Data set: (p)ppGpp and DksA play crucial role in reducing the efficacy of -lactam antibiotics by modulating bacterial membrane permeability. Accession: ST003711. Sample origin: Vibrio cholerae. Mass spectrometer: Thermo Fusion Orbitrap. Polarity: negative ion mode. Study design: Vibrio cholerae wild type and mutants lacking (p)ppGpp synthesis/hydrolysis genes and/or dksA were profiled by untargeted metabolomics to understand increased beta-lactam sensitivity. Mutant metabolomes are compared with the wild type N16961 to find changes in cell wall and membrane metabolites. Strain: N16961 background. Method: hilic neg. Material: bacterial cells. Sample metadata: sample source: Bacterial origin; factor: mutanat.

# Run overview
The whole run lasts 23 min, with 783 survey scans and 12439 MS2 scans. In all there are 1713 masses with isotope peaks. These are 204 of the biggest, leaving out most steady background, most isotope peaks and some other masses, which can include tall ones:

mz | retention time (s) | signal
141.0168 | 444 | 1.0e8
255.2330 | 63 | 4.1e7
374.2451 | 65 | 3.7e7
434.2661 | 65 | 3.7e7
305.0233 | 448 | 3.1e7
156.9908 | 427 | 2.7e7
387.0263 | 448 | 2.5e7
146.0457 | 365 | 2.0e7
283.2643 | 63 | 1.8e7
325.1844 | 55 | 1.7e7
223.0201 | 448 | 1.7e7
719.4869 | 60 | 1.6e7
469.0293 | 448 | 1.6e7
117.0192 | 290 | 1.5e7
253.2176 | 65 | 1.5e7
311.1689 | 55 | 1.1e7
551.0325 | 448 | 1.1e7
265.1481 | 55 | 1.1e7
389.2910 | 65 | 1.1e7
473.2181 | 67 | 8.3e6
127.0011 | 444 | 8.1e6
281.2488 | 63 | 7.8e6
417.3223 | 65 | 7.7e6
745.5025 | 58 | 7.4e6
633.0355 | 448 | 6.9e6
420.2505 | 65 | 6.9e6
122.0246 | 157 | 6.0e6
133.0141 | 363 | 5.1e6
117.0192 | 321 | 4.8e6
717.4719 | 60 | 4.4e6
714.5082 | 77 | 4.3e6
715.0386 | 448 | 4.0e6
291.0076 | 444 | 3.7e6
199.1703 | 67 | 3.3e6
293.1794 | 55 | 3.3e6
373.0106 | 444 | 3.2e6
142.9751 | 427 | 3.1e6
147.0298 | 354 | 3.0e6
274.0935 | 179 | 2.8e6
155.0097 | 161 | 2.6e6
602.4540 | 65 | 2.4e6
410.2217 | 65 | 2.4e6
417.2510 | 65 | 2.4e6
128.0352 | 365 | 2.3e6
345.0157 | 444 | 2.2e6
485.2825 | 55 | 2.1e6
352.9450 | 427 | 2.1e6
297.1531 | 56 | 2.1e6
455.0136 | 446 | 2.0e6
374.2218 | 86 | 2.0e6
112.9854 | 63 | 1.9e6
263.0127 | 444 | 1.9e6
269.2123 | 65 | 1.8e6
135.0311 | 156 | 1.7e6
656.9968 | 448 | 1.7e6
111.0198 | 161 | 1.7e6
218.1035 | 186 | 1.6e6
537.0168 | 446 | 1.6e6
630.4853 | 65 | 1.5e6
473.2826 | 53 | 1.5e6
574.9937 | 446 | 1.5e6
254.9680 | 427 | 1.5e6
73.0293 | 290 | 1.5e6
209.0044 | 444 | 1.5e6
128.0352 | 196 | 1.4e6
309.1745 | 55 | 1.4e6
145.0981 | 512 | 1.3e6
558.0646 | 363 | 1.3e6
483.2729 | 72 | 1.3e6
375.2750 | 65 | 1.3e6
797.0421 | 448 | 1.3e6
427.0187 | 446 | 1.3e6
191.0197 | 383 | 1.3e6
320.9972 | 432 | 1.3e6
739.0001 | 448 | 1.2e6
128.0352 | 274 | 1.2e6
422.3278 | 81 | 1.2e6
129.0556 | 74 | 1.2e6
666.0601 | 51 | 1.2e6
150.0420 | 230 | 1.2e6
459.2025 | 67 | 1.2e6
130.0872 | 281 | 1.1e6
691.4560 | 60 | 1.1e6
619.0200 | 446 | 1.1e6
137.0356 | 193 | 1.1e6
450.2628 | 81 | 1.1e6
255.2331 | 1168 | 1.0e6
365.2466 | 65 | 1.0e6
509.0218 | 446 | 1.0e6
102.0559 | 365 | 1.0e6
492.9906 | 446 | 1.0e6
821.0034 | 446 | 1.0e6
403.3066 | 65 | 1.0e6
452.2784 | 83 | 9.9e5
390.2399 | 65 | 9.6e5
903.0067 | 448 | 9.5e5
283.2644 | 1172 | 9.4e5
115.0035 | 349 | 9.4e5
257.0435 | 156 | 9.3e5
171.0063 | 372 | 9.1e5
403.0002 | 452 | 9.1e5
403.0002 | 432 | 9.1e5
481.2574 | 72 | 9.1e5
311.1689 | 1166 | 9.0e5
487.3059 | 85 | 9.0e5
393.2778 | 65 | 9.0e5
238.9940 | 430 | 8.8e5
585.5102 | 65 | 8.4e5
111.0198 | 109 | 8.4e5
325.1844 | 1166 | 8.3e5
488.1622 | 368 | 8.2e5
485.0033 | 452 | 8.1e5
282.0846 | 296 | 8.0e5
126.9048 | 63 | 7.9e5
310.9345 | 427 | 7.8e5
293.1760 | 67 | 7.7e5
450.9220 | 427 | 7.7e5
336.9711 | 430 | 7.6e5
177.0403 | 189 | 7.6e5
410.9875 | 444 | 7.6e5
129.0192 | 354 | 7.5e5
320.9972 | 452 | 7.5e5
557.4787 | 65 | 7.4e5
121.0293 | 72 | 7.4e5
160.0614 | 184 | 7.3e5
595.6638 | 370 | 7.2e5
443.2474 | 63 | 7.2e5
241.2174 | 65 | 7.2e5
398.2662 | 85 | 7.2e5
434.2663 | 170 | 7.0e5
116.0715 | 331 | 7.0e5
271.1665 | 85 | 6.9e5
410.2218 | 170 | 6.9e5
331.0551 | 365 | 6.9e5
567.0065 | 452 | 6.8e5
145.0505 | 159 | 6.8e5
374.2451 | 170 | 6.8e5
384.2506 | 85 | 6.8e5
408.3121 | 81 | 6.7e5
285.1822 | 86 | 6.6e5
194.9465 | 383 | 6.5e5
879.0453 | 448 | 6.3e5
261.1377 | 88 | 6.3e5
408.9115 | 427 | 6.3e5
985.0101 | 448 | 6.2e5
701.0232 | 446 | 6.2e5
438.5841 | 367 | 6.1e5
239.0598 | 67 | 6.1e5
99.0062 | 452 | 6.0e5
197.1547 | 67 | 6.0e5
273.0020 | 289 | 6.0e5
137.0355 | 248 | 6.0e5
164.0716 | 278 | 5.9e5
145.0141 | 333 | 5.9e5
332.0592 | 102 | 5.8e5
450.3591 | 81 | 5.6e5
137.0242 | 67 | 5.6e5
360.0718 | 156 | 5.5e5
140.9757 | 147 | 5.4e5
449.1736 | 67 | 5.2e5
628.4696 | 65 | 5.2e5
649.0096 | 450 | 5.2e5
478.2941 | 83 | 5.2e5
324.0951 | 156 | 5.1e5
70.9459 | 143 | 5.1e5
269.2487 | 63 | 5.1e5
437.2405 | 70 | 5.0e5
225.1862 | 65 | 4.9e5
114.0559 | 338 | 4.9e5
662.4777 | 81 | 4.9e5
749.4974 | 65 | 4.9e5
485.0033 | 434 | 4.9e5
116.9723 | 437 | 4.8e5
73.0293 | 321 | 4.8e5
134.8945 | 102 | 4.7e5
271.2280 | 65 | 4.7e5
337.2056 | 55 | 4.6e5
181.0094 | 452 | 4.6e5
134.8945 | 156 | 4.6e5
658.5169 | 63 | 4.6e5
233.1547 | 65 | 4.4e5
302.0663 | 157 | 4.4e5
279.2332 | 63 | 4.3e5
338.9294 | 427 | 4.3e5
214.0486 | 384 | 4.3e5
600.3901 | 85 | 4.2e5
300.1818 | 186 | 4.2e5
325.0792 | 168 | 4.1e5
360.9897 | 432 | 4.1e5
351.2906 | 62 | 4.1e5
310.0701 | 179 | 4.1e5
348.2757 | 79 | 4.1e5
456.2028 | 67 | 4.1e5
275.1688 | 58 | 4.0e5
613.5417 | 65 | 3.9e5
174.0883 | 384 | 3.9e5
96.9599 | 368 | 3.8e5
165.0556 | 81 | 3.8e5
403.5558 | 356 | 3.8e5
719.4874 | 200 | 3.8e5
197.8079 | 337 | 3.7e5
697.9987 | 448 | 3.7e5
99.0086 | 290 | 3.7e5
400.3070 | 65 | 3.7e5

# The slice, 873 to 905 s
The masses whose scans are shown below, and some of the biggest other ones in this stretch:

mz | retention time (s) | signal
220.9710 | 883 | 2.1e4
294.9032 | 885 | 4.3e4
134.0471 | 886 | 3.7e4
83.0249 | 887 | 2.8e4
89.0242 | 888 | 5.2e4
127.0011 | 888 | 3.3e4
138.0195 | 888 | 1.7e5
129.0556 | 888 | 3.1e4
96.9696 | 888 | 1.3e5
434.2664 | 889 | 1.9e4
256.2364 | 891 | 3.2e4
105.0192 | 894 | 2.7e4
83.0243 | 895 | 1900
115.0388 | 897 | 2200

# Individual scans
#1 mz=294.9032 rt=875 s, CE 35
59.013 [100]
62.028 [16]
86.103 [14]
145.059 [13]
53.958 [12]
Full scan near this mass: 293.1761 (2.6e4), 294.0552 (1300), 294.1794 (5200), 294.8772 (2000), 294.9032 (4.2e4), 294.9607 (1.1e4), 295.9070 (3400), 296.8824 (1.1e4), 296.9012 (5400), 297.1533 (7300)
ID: Likely salt cluster ion: C4H6O8ClK2-. This scan alone may not settle the call. Estimated probability 0.95.

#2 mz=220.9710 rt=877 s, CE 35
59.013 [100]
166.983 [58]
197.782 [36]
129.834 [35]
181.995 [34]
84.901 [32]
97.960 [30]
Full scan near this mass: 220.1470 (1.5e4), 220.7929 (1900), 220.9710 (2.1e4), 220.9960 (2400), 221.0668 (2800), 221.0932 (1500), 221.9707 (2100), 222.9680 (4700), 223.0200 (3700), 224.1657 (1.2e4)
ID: Reads as inorganic or metal-containing ion. Estimated probability 0.65.

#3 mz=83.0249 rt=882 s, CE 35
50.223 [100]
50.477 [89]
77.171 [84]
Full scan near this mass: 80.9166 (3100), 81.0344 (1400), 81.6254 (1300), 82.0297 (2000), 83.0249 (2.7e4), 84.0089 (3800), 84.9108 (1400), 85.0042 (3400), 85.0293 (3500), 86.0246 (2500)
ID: Ion formula probably C3H3N2O-. This scan alone may not settle the call. Much of the strong signal is not assigned to this ion.

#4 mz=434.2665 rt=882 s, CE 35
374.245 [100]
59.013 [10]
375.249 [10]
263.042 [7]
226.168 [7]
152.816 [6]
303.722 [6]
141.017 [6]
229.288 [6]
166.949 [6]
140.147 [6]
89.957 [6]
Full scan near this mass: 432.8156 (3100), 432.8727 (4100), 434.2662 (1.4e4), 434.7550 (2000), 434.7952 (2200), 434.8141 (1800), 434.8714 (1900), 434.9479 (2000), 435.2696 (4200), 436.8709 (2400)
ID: Ion formula probably C23H36N3O5-. This scan alone may not settle the call.

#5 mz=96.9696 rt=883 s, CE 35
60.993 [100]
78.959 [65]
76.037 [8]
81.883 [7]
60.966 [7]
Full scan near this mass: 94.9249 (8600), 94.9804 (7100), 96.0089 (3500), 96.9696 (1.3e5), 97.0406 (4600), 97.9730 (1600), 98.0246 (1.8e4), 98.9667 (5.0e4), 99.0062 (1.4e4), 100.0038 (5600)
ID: Ion CH2ClO3-, likely [M-H]- of CH3ClO3; structure open. This scan alone may not settle the call. Estimated probability 0.80.
Candidates, with the chance of each:
0.28 chloromethanetriol, OC(O)(O)Cl as [M-H]-
0.06 Carbonic acid, O=C(O)O as [M+Cl]-
0.66 not listed
Assigned peaks:
m/z 60.993 CHO3- (loss of HCl)
m/z 78.959 CClO2- (loss of H2O)

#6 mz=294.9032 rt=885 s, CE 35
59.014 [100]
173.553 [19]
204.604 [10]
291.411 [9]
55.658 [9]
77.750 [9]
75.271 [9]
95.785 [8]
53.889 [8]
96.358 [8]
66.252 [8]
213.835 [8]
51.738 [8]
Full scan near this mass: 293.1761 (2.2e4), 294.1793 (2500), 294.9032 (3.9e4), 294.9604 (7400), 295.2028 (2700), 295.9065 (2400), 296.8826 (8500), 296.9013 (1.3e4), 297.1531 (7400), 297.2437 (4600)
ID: Likely salt cluster ion: C4H6O8ClK2-. This scan alone may not settle the call. Estimated probability 0.95.

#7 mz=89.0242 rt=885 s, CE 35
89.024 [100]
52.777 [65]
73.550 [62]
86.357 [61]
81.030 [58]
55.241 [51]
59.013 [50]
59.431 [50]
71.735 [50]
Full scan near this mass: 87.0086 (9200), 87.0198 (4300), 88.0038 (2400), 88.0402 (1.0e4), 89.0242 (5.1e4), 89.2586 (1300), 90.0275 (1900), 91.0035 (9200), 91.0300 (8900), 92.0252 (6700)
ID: Ion formula C3H5O3-; adduct and structure open. Possibly formed in the source. Much of the strong signal is not assigned to this ion.

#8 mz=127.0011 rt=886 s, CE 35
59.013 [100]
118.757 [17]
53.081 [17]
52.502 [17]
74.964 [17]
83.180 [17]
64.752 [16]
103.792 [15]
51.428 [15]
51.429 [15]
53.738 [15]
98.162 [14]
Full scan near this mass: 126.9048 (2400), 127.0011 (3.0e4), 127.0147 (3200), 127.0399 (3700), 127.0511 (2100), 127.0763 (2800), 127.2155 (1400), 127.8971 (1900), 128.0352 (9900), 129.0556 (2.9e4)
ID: Ion formula probably C3H4NaO4-. Another ion of the same compound would help confirm this. Much of the strong signal is not assigned to this ion.

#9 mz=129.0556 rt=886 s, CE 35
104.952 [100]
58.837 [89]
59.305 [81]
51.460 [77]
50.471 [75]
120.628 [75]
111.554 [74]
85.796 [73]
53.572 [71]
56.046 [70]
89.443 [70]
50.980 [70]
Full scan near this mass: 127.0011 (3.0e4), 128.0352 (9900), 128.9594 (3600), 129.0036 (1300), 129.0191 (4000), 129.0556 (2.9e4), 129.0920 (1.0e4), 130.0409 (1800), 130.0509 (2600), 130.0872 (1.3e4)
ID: Ion formula probably C6H9O3-. This scan alone may not settle the call. Much of the strong signal is not assigned to this ion.

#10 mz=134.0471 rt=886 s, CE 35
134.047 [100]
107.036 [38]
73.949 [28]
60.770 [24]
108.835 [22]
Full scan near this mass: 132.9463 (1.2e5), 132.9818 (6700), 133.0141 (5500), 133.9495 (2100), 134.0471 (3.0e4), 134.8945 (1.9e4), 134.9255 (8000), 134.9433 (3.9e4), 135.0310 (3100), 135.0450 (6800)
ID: Ion formula C5H4N5-; adduct and structure open. This scan alone may not settle the call.

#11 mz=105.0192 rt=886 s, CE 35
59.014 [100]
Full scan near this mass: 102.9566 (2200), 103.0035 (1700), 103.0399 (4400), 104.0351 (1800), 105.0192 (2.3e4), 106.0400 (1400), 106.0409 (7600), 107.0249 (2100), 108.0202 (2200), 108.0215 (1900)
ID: Ion formula probably C3H5O4-. Estimated probability 0.89.
Assigned peaks:
m/z 59.014 C2H3O2- (loss of CH2O2)

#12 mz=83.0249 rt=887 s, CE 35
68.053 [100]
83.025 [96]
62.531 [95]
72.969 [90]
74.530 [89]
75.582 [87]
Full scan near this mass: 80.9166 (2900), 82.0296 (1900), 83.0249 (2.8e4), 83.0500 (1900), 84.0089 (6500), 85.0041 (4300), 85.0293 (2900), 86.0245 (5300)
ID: Ion formula probably C3H3N2O-. This scan alone may not settle the call. Much of the strong signal is not assigned to this ion.

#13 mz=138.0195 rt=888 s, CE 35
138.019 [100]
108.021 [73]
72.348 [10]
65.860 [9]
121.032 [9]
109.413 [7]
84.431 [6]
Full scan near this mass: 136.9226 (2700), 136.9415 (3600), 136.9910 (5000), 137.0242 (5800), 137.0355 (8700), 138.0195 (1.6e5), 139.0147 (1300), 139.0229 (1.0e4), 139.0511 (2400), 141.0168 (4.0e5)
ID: Ion formula C6H4NO3-; adduct and structure open. This scan alone may not settle the call.

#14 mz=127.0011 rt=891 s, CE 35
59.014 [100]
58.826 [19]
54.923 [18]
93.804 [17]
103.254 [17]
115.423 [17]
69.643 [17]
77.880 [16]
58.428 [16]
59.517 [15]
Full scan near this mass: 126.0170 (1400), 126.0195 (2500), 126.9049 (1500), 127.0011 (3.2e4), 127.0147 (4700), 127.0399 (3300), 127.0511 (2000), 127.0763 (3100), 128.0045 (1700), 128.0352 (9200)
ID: Ion formula probably C3H4NaO4-. Another ion of the same compound would help confirm this. Much of the strong signal is not assigned to this ion.

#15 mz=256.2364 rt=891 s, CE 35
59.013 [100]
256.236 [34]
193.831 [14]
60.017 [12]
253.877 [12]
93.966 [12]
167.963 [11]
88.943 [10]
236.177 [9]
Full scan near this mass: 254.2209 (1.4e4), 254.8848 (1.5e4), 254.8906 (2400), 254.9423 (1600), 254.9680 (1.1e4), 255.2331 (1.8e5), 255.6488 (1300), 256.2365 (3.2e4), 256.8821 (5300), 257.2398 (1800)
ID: Ion C16H31O2-, likely [M-H]- of C16H32O2; structure open. The selected precursor is its M+1 isotope peak. Estimated probability 0.89.

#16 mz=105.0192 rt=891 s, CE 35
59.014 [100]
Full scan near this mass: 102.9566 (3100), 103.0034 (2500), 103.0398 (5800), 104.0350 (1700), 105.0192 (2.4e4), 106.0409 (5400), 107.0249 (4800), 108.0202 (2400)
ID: Ion formula C3H5O4-; adduct and structure open. This scan alone may not settle the call. Estimated probability 0.98.
Assigned peaks:
m/z 59.014 C2H3O2- (loss of CH2O2)

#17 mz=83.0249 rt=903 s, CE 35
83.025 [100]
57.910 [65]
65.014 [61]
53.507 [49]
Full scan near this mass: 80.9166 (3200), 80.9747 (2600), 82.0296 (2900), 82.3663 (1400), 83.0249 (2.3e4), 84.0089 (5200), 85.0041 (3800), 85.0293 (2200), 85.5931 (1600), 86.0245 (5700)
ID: Ion formula probably C3H3N2O-. This scan alone may not settle the call.

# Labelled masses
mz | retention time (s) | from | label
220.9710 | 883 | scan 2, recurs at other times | probably an inorganic or metal-containing ion (perhaps background, or a peak's tail)
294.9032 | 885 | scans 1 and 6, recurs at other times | probably a salt cluster ion (perhaps background, or a peak's tail)
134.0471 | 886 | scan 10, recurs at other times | probably C5H4N5- (perhaps background, or a peak's tail)
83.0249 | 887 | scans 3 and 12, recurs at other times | tentatively C3H3N2O- (the spectrum may be mixed) (perhaps background, or a peak's tail)
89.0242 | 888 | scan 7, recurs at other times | probably C3H5O3- (the spectrum may be mixed) (perhaps background, or a peak's tail)
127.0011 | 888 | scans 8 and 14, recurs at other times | tentatively C3H4NaO4- (the spectrum may be mixed) (perhaps background, or a peak's tail)
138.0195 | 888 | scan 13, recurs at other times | probably C6H4NO3- (perhaps background, or a peak's tail)
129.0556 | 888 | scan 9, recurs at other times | tentatively C6H9O3- (the spectrum may be mixed) (perhaps background, or a peak's tail)
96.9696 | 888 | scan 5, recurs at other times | probably CH3ClO3 [M-H]- (perhaps background, or a peak's tail)
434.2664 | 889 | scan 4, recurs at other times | tentatively C23H36N3O5- (perhaps background, or a peak's tail)
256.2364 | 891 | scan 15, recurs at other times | perhaps an isotope peak of C16H31O2- (perhaps background, or a peak's tail)
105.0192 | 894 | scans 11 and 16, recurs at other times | tentatively C3H5O4- (perhaps background, or a peak's tail)
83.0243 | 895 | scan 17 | tentatively C3H3N2O-
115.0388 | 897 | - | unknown